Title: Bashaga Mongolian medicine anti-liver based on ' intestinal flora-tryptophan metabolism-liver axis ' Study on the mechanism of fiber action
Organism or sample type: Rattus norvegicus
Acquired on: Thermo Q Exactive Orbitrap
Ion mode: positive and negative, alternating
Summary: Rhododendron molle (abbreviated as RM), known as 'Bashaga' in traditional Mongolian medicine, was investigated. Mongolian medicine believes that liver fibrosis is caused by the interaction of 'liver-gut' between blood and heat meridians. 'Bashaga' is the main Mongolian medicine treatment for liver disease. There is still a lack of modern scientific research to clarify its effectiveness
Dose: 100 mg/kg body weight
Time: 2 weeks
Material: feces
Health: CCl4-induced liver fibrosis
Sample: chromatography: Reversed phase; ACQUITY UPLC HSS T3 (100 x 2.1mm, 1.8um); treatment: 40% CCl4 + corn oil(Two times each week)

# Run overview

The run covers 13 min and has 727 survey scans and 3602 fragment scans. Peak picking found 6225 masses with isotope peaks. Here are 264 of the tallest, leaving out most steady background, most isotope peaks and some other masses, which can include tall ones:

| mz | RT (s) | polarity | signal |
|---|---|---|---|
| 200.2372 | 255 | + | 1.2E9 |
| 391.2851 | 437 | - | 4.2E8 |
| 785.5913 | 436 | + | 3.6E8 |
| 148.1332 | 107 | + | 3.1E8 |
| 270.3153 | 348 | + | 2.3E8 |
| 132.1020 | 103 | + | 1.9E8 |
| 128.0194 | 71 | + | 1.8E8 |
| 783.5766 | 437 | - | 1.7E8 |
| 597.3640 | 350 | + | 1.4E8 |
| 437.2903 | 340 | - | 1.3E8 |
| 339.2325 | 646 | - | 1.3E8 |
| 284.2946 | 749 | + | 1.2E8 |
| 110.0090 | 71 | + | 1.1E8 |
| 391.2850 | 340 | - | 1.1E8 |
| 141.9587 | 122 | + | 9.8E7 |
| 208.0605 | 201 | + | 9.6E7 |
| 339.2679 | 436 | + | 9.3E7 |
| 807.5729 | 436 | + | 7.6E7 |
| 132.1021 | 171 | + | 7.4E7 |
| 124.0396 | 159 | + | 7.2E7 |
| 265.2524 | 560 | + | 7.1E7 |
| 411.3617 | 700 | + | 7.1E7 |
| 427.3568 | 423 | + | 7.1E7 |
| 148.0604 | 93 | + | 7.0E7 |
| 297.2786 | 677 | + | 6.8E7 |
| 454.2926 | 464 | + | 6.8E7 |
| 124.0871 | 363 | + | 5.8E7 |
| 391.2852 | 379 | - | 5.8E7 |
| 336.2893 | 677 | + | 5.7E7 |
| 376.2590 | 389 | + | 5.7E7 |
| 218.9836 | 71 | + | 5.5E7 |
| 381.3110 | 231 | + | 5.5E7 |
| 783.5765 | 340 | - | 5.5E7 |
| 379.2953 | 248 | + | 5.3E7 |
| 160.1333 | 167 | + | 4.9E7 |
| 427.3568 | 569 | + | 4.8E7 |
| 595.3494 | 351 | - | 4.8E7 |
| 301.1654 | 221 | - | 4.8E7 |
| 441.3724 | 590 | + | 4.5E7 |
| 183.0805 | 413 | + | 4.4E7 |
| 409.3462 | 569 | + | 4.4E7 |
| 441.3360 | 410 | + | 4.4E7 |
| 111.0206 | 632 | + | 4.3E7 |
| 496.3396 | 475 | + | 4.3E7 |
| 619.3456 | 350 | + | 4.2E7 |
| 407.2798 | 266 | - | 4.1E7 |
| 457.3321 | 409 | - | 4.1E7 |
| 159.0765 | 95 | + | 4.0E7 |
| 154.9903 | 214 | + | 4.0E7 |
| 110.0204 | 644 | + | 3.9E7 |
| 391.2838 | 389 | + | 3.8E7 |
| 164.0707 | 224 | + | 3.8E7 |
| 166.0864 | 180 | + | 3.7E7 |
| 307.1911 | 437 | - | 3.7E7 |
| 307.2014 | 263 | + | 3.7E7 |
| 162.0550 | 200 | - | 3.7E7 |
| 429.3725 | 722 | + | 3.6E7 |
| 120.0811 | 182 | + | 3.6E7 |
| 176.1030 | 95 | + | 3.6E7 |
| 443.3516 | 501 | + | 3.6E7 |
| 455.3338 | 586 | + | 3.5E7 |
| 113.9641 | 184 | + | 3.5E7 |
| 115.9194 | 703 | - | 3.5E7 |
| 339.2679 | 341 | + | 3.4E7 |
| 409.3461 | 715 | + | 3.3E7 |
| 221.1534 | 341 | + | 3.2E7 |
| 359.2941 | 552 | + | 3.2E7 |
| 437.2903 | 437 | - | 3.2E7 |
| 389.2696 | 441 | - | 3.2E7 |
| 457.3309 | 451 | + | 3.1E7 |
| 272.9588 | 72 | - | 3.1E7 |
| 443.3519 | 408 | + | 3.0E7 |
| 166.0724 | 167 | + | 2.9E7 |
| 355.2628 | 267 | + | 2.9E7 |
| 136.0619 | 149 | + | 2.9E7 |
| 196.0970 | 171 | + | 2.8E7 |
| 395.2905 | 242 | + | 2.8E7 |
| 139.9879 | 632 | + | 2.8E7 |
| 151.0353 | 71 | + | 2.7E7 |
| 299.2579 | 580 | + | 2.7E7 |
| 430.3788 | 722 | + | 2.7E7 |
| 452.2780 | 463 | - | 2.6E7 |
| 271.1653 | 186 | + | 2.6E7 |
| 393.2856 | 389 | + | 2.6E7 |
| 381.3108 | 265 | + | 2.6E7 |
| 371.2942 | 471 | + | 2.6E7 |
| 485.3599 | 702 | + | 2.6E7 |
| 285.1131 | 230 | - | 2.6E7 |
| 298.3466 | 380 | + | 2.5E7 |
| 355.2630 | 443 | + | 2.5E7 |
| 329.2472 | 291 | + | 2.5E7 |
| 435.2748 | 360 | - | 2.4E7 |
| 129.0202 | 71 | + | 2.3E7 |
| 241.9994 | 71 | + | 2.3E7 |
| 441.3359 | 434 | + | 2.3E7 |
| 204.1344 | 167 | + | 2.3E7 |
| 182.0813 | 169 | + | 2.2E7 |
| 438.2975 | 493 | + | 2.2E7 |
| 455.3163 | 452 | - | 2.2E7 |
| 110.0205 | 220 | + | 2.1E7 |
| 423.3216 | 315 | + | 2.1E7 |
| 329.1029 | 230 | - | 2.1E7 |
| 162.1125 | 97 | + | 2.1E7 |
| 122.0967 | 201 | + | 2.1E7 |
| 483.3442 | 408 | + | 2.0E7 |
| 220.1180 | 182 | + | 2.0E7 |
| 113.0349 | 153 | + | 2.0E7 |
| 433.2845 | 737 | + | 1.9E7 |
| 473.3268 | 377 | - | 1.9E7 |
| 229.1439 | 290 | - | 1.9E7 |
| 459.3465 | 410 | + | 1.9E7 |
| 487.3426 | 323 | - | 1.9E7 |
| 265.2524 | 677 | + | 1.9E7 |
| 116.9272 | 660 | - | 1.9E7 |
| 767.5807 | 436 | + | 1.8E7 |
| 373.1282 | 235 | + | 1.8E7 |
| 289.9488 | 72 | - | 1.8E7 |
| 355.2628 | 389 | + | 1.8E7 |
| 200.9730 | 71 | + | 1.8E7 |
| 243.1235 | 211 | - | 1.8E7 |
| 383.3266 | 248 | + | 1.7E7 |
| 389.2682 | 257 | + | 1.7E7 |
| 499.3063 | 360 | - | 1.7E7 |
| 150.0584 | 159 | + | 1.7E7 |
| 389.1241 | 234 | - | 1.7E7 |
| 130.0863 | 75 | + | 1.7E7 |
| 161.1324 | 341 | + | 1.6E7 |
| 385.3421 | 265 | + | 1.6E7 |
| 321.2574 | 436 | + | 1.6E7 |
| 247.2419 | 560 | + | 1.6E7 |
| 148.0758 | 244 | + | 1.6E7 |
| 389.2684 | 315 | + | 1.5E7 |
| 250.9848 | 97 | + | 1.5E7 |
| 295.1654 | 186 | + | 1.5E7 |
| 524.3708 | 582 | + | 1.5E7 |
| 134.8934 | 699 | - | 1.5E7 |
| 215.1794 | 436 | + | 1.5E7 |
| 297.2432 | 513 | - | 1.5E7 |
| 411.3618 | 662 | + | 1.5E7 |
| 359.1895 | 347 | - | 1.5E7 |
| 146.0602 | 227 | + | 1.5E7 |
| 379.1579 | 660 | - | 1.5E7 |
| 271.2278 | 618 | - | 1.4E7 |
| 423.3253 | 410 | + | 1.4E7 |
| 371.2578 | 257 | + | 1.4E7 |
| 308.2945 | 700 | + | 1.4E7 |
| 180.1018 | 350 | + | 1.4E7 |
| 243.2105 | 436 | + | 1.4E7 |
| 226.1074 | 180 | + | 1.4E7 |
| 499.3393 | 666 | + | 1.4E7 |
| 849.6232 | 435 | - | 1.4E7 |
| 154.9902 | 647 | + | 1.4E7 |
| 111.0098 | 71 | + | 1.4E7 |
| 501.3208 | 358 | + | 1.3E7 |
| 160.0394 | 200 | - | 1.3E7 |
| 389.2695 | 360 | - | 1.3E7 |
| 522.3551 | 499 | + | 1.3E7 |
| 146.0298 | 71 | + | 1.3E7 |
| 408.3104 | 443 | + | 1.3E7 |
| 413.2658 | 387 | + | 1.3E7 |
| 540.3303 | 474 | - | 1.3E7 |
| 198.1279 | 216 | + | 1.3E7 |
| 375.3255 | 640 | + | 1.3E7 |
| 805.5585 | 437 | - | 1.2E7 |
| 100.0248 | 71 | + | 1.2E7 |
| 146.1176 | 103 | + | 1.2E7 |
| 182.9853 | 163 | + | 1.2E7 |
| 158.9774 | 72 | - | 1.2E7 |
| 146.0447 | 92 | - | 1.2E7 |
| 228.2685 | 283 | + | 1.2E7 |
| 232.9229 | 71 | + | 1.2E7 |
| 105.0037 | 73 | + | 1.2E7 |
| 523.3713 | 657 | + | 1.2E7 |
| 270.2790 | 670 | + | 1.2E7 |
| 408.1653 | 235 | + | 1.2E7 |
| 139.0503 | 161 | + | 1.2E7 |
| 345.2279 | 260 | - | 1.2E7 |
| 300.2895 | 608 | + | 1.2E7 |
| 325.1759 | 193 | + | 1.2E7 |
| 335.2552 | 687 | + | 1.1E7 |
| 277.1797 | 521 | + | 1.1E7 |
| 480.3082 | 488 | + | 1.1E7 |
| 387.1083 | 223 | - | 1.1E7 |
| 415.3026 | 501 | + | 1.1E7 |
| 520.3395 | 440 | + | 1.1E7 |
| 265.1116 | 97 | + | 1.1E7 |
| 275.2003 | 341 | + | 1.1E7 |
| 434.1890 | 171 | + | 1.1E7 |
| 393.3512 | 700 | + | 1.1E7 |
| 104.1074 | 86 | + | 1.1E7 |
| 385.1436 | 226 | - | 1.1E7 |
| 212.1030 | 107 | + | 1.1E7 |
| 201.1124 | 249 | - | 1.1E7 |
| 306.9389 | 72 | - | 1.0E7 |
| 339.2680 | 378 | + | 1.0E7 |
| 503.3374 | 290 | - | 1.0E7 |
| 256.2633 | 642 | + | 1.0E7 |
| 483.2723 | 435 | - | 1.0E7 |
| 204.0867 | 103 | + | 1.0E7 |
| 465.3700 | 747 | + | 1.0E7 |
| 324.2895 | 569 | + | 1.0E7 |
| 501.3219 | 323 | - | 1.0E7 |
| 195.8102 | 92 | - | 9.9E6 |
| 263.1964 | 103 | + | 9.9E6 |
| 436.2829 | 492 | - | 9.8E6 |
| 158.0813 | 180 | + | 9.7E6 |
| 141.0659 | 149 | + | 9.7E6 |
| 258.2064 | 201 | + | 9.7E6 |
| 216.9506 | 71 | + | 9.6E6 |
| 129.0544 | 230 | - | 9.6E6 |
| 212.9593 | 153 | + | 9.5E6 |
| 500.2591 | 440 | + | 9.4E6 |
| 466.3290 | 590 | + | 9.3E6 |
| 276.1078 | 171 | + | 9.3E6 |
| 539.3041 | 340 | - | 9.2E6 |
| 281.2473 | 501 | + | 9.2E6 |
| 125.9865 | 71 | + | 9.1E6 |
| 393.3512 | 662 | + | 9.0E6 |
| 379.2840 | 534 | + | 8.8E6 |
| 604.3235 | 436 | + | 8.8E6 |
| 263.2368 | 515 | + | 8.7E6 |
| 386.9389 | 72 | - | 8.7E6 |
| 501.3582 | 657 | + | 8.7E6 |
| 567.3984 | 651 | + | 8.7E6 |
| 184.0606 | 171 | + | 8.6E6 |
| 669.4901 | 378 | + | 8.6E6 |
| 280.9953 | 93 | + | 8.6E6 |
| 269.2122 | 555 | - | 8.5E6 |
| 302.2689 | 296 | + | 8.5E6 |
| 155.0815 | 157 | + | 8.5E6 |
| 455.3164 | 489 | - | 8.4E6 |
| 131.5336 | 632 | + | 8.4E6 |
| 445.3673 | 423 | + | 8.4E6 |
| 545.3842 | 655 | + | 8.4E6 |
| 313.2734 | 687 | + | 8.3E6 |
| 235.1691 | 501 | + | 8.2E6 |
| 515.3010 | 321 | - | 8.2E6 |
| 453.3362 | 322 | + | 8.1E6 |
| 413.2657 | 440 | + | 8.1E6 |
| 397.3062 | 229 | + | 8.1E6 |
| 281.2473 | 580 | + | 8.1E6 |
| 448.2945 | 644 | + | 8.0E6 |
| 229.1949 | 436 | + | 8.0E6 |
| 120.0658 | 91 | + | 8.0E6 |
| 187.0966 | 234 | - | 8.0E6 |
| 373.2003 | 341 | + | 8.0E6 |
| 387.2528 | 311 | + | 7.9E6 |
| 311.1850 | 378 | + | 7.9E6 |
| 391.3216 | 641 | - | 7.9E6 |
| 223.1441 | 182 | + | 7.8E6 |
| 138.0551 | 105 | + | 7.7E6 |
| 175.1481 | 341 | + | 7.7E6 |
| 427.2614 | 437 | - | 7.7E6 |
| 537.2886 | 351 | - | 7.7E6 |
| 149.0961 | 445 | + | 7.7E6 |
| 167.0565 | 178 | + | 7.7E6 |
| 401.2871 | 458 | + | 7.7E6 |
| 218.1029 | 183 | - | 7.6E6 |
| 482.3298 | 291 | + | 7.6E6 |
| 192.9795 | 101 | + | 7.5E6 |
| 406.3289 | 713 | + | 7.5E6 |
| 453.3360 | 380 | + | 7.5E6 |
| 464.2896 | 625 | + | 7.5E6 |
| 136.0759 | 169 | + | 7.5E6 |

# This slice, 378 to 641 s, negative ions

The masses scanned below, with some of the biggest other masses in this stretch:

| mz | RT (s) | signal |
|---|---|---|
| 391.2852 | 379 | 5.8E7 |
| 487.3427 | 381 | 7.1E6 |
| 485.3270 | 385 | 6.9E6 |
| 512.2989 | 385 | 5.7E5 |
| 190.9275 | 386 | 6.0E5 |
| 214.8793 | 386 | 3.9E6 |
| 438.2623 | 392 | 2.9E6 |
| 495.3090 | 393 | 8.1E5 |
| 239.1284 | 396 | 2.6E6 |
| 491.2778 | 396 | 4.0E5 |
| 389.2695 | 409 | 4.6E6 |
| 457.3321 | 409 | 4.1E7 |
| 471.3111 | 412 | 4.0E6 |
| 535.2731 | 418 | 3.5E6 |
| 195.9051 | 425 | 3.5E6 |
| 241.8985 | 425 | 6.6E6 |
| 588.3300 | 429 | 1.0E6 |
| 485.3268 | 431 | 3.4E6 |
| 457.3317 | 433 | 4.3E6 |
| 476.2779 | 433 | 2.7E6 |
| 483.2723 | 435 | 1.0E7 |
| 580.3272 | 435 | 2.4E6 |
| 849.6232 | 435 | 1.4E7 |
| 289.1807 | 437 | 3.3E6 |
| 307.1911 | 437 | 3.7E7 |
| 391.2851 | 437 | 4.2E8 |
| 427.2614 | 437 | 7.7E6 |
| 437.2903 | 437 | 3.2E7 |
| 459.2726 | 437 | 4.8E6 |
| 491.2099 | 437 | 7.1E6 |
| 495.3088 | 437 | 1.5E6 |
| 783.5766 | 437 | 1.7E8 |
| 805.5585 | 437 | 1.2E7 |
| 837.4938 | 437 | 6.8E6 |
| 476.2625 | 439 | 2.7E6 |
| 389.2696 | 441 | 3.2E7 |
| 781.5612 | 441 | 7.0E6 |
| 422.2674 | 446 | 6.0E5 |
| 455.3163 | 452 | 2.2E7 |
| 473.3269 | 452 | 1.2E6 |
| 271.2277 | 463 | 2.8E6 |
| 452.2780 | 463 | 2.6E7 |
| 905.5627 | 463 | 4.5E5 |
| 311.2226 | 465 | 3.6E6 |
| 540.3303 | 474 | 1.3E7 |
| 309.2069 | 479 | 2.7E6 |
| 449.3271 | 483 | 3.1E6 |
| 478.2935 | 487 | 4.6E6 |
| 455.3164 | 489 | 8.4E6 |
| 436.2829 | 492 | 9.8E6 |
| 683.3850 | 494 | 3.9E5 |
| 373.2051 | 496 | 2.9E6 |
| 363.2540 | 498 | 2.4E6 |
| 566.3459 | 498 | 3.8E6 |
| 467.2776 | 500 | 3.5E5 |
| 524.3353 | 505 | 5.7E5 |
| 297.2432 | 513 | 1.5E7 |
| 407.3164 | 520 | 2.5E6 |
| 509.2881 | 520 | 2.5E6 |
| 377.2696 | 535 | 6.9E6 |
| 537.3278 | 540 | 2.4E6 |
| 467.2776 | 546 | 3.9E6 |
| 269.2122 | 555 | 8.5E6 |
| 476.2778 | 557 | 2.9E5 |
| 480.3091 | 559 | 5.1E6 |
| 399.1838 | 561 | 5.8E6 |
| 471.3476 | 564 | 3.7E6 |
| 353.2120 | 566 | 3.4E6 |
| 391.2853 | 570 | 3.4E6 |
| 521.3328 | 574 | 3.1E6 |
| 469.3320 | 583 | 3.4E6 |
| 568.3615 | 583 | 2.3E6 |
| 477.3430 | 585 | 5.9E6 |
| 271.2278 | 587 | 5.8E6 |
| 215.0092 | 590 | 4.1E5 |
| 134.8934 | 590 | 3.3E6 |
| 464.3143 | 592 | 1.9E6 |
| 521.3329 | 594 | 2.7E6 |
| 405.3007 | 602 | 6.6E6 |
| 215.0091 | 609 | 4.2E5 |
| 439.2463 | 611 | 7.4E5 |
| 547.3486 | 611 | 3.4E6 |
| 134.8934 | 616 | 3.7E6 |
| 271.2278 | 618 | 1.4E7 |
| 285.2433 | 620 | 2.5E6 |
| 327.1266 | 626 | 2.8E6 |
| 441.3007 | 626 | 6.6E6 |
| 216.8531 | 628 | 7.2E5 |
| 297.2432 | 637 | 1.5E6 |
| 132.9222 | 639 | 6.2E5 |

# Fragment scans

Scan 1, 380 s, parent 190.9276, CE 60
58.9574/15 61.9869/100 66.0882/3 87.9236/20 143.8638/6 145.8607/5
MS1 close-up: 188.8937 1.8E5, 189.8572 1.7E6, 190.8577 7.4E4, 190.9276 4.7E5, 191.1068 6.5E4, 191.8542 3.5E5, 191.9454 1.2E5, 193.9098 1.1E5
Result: Reads as inorganic or metal-containing ion.

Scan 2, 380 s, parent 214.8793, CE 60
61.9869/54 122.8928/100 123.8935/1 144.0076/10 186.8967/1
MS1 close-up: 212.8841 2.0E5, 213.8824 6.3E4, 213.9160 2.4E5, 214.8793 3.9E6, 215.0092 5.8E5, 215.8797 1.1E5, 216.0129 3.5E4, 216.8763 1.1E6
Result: Reads as inorganic or metal-containing ion. This scan alone may not settle the call.

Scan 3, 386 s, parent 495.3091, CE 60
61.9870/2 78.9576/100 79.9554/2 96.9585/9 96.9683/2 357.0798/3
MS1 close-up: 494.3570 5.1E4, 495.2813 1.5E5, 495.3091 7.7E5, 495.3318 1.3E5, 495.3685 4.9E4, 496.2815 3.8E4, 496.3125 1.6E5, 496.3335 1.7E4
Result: Ion formula probably C29H44NaO5-. This ion alone may not settle the call. Some main peaks are unassigned, so the spectrum may be mixed.

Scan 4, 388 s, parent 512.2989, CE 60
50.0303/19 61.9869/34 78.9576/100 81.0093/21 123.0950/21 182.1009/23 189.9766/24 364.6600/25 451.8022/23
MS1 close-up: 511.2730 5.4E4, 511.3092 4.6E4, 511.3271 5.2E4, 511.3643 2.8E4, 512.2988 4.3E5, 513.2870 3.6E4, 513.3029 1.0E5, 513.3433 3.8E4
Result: Ion formula probably C23H47NO9P-.

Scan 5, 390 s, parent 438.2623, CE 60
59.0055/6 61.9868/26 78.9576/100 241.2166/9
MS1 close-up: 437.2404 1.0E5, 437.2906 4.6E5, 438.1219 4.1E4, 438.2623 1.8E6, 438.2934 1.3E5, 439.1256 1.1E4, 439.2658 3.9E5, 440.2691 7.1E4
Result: Ion formula probably C20H41NO7P-. This scan alone may not settle the call. Some main peaks are unassigned, so the spectrum may be mixed.

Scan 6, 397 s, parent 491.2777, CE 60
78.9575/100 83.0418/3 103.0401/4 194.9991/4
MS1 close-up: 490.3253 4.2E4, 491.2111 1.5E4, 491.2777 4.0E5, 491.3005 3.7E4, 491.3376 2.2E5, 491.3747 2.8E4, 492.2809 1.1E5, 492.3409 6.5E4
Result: Ion formula probably C24H44O8P-. Some main peaks are unassigned, so the spectrum may be mixed.

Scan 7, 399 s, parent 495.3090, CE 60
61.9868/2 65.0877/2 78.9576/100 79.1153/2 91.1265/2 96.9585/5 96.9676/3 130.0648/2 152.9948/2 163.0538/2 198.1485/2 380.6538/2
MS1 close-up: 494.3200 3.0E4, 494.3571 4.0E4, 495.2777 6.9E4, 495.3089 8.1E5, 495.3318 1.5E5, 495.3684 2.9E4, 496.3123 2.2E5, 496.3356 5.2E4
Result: Ion formula probably C29H44NaO5-. This ion alone may not settle the call. Some main peaks are unassigned, so the spectrum may be mixed.

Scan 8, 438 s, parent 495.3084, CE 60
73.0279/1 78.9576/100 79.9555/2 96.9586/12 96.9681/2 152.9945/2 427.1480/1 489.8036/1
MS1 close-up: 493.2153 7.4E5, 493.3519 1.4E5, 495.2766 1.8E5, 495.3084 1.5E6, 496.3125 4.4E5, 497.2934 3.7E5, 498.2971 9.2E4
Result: Ion formula probably C29H44NaO5-. This ion alone may not settle the call. Some main peaks are unassigned, so the spectrum may be mixed.

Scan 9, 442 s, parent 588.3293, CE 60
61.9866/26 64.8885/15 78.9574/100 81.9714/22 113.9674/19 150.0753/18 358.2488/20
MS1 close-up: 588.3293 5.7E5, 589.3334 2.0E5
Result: Ion formula probably C27H52NNaO9P-. This ion alone may not settle the call. Some main peaks are unassigned, so the spectrum may be mixed.

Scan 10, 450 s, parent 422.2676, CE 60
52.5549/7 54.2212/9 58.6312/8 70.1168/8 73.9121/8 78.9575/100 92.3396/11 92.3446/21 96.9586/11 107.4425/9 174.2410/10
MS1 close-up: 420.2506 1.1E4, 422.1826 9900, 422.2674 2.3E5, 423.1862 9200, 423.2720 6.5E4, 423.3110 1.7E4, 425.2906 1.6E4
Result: Ion formula probably C20H41NO6P-. Some main peaks are unassigned, so the spectrum may be mixed.

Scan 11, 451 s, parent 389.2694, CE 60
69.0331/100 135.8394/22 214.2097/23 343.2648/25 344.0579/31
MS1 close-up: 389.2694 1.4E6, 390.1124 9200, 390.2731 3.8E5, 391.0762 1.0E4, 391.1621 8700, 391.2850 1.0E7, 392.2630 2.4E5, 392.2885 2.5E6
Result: Composition C24H37O4-; not identified further.

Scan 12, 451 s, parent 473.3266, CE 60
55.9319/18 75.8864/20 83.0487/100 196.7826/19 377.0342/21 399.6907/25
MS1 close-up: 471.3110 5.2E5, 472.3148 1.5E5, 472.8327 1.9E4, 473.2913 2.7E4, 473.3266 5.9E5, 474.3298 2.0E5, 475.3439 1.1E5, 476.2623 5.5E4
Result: Ion formula probably C29H45O5-. Some main peaks are unassigned, so the spectrum may be mixed.

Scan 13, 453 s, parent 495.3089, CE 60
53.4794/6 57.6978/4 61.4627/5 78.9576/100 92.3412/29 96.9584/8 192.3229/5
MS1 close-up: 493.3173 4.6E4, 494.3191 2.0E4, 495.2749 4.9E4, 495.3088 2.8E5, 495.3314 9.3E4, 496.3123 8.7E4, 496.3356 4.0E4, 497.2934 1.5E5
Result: Ion formula probably C29H44NaO5-. This ion alone may not settle the call. Some main peaks are unassigned, so the spectrum may be mixed.

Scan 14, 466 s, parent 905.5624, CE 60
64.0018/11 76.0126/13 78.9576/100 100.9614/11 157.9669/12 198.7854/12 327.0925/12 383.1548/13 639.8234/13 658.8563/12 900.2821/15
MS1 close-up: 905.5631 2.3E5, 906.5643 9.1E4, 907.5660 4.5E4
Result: Ion formula probably C42H87N2O14P2-. This ion alone may not settle the call.

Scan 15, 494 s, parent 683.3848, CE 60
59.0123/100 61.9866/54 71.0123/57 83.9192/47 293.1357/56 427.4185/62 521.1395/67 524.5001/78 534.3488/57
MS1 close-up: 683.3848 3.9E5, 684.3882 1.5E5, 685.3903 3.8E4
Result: Ion formula probably C32H59O15-. Some main peaks are unassigned, so the spectrum may be mixed.

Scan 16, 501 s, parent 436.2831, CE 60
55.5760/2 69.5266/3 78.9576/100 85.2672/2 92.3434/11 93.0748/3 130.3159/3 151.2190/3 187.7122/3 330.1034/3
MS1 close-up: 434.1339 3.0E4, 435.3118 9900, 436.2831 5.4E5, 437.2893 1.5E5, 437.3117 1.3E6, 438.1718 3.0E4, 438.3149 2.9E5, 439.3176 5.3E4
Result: Ion formula probably C21H43NO6P-.

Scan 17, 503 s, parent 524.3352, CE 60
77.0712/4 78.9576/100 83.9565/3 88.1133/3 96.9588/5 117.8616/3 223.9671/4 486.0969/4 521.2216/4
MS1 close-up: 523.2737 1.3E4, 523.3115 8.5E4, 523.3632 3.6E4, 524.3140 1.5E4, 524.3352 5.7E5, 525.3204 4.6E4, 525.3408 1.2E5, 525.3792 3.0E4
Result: Ion formula probably C25H51NO8P-.

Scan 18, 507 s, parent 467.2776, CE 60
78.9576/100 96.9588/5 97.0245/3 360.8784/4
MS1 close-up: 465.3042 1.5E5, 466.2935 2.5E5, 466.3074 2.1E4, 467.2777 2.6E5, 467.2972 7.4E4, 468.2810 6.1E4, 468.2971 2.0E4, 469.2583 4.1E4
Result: Ion formula probably C22H44O8P-.

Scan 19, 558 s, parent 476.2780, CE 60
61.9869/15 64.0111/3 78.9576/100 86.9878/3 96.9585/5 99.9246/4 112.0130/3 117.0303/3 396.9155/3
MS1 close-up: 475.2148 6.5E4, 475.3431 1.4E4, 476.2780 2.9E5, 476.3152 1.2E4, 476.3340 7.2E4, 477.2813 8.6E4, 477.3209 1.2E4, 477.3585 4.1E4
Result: Ion formula probably C23H43NO7P-. This scan alone may not settle the call.

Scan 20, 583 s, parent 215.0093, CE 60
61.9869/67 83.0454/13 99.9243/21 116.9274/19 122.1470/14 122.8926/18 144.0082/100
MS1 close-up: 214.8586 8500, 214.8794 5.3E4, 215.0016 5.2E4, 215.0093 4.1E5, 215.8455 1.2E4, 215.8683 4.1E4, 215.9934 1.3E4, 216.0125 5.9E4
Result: Reads as inorganic or metal-containing ion.

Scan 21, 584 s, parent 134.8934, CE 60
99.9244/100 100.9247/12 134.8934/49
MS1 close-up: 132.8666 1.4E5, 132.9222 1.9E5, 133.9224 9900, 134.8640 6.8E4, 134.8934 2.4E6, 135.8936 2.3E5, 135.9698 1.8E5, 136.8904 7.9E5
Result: Reads as inorganic or metal-containing ion. This scan alone may not settle the call.

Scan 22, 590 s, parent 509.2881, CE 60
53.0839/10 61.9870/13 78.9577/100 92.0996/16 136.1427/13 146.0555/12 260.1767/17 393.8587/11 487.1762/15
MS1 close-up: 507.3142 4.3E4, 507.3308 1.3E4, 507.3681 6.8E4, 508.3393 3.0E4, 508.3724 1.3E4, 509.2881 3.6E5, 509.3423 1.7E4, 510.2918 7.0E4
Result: Ion formula probably C24H46O9P-.

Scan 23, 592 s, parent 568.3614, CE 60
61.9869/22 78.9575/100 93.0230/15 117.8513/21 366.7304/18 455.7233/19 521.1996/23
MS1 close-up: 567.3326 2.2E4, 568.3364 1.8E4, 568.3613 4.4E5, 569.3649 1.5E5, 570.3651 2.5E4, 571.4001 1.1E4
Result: Composition C27H55NO9P-; not identified further. This scan alone may not settle the call. Some main peaks are unassigned, so the spectrum may be mixed.

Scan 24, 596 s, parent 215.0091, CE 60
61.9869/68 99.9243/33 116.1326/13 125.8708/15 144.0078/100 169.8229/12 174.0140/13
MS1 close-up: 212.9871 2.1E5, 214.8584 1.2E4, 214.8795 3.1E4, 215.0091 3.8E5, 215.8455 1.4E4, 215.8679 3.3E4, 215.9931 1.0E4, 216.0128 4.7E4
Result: Reads as inorganic or metal-containing ion.

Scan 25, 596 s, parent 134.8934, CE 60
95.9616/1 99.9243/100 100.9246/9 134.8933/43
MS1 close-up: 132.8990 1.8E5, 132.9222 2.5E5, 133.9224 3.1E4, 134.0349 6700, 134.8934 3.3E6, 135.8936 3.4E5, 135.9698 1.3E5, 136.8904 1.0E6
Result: Reads as inorganic or metal-containing ion. This scan alone may not settle the call.

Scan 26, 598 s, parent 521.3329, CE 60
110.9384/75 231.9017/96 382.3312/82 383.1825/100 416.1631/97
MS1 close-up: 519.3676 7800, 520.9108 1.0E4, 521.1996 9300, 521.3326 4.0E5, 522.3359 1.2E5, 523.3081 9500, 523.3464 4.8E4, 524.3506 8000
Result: Ion formula probably C26H49O10-. This scan alone may not settle the call. Some main peaks are unassigned, so the spectrum may be mixed.

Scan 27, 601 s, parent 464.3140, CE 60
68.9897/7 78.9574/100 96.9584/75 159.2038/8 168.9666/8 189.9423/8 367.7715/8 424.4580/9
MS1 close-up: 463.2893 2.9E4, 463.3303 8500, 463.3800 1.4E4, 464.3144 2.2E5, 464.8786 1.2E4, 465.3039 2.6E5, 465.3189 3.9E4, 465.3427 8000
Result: Ion formula probably C23H47NO6P-. Some main peaks are unassigned, so the spectrum may be mixed.

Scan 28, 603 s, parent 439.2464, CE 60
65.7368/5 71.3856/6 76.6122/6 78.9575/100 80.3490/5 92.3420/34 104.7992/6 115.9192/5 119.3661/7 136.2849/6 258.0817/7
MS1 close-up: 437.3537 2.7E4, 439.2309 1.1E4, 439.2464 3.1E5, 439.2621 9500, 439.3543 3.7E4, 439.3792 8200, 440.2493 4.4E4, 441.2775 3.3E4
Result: Ion formula probably C20H40O8P-. Some main peaks are unassigned, so the spectrum may be mixed.

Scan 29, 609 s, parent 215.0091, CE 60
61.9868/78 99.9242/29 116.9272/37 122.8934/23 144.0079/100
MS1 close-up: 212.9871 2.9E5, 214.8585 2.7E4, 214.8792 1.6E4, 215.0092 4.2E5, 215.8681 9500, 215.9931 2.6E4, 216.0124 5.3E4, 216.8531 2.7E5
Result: Reads as inorganic or metal-containing ion.

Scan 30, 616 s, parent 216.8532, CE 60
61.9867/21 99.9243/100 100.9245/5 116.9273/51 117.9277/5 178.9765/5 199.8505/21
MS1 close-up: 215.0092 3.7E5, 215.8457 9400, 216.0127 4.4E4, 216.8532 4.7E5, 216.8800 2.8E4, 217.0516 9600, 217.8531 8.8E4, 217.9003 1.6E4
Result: Reads as inorganic or metal-containing ion. This scan alone may not settle the call.

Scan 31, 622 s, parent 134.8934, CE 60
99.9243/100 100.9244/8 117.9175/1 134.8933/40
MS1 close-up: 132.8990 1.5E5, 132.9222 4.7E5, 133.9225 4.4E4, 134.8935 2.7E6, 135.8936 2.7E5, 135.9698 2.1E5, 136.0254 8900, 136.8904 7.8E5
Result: Reads as inorganic or metal-containing ion.

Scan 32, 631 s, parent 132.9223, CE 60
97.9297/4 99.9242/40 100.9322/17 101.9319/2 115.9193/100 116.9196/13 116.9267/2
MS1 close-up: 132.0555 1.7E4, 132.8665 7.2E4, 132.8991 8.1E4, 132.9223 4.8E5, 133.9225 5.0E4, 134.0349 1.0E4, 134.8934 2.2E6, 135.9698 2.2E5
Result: Reads as inorganic or metal-containing ion.

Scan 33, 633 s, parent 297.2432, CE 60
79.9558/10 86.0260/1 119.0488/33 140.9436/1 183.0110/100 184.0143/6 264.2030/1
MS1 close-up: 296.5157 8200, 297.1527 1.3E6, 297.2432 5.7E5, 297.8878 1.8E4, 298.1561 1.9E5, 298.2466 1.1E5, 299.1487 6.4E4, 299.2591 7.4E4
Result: Composition C18H33O3-; not identified further. Some main peaks are unassigned, so the spectrum may be mixed. The spectrum may be mixed.

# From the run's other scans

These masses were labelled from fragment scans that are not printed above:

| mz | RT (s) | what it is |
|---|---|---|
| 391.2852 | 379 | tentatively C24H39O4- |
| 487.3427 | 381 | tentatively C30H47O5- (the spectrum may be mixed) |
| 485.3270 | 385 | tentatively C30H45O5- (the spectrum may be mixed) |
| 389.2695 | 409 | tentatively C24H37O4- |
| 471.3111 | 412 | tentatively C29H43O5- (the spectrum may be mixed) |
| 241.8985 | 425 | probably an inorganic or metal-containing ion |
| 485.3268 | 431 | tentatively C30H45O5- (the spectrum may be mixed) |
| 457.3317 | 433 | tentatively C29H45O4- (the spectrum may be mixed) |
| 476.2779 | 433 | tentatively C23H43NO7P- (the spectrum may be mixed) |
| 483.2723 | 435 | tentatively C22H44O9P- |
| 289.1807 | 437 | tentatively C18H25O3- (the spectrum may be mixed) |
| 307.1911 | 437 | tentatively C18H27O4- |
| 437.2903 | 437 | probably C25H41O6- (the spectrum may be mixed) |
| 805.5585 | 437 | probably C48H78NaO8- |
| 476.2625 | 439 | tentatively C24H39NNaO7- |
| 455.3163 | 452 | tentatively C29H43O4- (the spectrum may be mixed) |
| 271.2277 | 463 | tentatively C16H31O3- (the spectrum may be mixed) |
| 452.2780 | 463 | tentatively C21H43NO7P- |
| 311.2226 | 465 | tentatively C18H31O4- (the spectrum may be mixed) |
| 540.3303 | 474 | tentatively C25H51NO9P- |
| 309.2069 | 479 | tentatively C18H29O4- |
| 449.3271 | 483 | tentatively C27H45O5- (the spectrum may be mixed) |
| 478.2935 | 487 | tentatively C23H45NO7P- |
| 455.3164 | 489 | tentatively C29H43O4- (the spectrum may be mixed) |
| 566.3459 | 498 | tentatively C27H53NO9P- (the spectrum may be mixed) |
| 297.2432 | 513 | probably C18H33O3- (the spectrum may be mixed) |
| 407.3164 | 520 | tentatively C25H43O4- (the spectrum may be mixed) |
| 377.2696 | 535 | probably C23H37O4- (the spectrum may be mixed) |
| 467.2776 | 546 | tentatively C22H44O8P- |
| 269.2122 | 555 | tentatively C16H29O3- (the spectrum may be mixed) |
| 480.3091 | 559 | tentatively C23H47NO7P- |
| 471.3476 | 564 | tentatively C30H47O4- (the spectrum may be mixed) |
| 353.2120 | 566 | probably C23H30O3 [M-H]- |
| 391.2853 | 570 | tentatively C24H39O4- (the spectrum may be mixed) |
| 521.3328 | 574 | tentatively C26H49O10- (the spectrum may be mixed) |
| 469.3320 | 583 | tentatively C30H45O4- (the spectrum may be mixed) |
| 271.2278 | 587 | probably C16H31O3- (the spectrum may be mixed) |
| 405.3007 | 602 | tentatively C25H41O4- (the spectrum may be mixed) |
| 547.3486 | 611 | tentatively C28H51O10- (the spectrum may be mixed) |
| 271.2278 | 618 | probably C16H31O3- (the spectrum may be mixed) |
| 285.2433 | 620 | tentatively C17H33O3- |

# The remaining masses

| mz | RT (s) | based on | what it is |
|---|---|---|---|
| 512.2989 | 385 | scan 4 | tentatively C23H47NO9P- |
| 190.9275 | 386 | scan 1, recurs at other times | probably an inorganic or metal-containing ion (perhaps background, or a peak's tail) |
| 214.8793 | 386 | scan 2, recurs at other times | probably an inorganic or metal-containing ion (perhaps background, or a peak's tail) |
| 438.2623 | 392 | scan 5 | tentatively C20H41NO7P- (the spectrum may be mixed) |
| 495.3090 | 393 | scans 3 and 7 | tentatively C29H44NaO5- (the spectrum may be mixed) |
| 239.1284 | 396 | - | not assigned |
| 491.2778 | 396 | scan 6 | tentatively C24H44O8P- (the spectrum may be mixed) |
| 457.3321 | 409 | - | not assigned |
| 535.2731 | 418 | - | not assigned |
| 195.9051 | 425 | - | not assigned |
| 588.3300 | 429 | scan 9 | tentatively C27H52NNaO9P- (the spectrum may be mixed) |
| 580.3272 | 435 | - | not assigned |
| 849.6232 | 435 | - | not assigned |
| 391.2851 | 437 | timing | probably [M-H]- of the molecule that gives 437.2903 (C24H40O4) |
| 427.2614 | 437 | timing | probably [M+Cl]- of the molecule that gives 437.2903 (C24H40O4) |
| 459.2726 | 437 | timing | probably [M-H+HCOONa]- of the molecule that gives 437.2903 (C24H40O4) |
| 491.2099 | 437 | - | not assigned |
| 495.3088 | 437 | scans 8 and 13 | tentatively C29H44NaO5- (the spectrum may be mixed) |
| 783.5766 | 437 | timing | probably [2M-H]- of the molecule that gives 437.2903 (C24H40O4) |
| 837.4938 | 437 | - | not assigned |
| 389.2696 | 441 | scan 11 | probably C24H37O4- |
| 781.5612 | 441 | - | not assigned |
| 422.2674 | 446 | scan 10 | tentatively C20H41NO6P- (the spectrum may be mixed) |
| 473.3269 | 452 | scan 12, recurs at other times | tentatively C29H45O5- (the spectrum may be mixed) (perhaps background, or a peak's tail) |
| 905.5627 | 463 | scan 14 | tentatively C42H87N2O14P2- |
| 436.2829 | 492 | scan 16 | tentatively C21H43NO6P- |
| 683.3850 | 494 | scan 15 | tentatively C32H59O15- (the spectrum may be mixed) |
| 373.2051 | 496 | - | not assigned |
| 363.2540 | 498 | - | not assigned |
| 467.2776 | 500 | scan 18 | tentatively C22H44O8P- |
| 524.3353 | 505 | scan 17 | tentatively C25H51NO8P- |
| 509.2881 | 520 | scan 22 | tentatively C24H46O9P- |
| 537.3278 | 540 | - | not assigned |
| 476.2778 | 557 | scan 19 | tentatively C23H43NO7P- |
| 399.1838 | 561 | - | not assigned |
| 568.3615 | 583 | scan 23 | probably C27H55NO9P- (the spectrum may be mixed) |
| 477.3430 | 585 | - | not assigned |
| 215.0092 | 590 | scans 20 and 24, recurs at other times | probably an inorganic or metal-containing ion (perhaps background, or a peak's tail) |
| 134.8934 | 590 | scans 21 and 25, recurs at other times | probably an inorganic or metal-containing ion (perhaps background, or a peak's tail) |
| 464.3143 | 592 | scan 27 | tentatively C23H47NO6P- (the spectrum may be mixed) |
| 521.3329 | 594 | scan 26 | tentatively C26H49O10- (the spectrum may be mixed) |
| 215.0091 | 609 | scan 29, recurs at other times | probably an inorganic or metal-containing ion (perhaps background, or a peak's tail) |
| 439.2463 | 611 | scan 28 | tentatively C20H40O8P- (the spectrum may be mixed) |
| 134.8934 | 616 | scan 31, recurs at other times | probably an inorganic or metal-containing ion (perhaps background, or a peak's tail) |
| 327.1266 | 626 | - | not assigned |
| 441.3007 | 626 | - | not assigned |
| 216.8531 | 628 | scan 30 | probably an inorganic or metal-containing ion |
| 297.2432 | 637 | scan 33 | probably C18H33O3- (the spectrum may be mixed) |
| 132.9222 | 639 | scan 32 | probably an inorganic or metal-containing ion |

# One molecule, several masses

- At 437 s, 5 masses probably come from one molecule, C24H40O4: 437.2903 [M+HCOO]-, 391.2851 [M-H]-, 427.2614 [M+Cl]-, 459.2726 [M-H+HCOONa]- and 783.5766 [2M-H]-.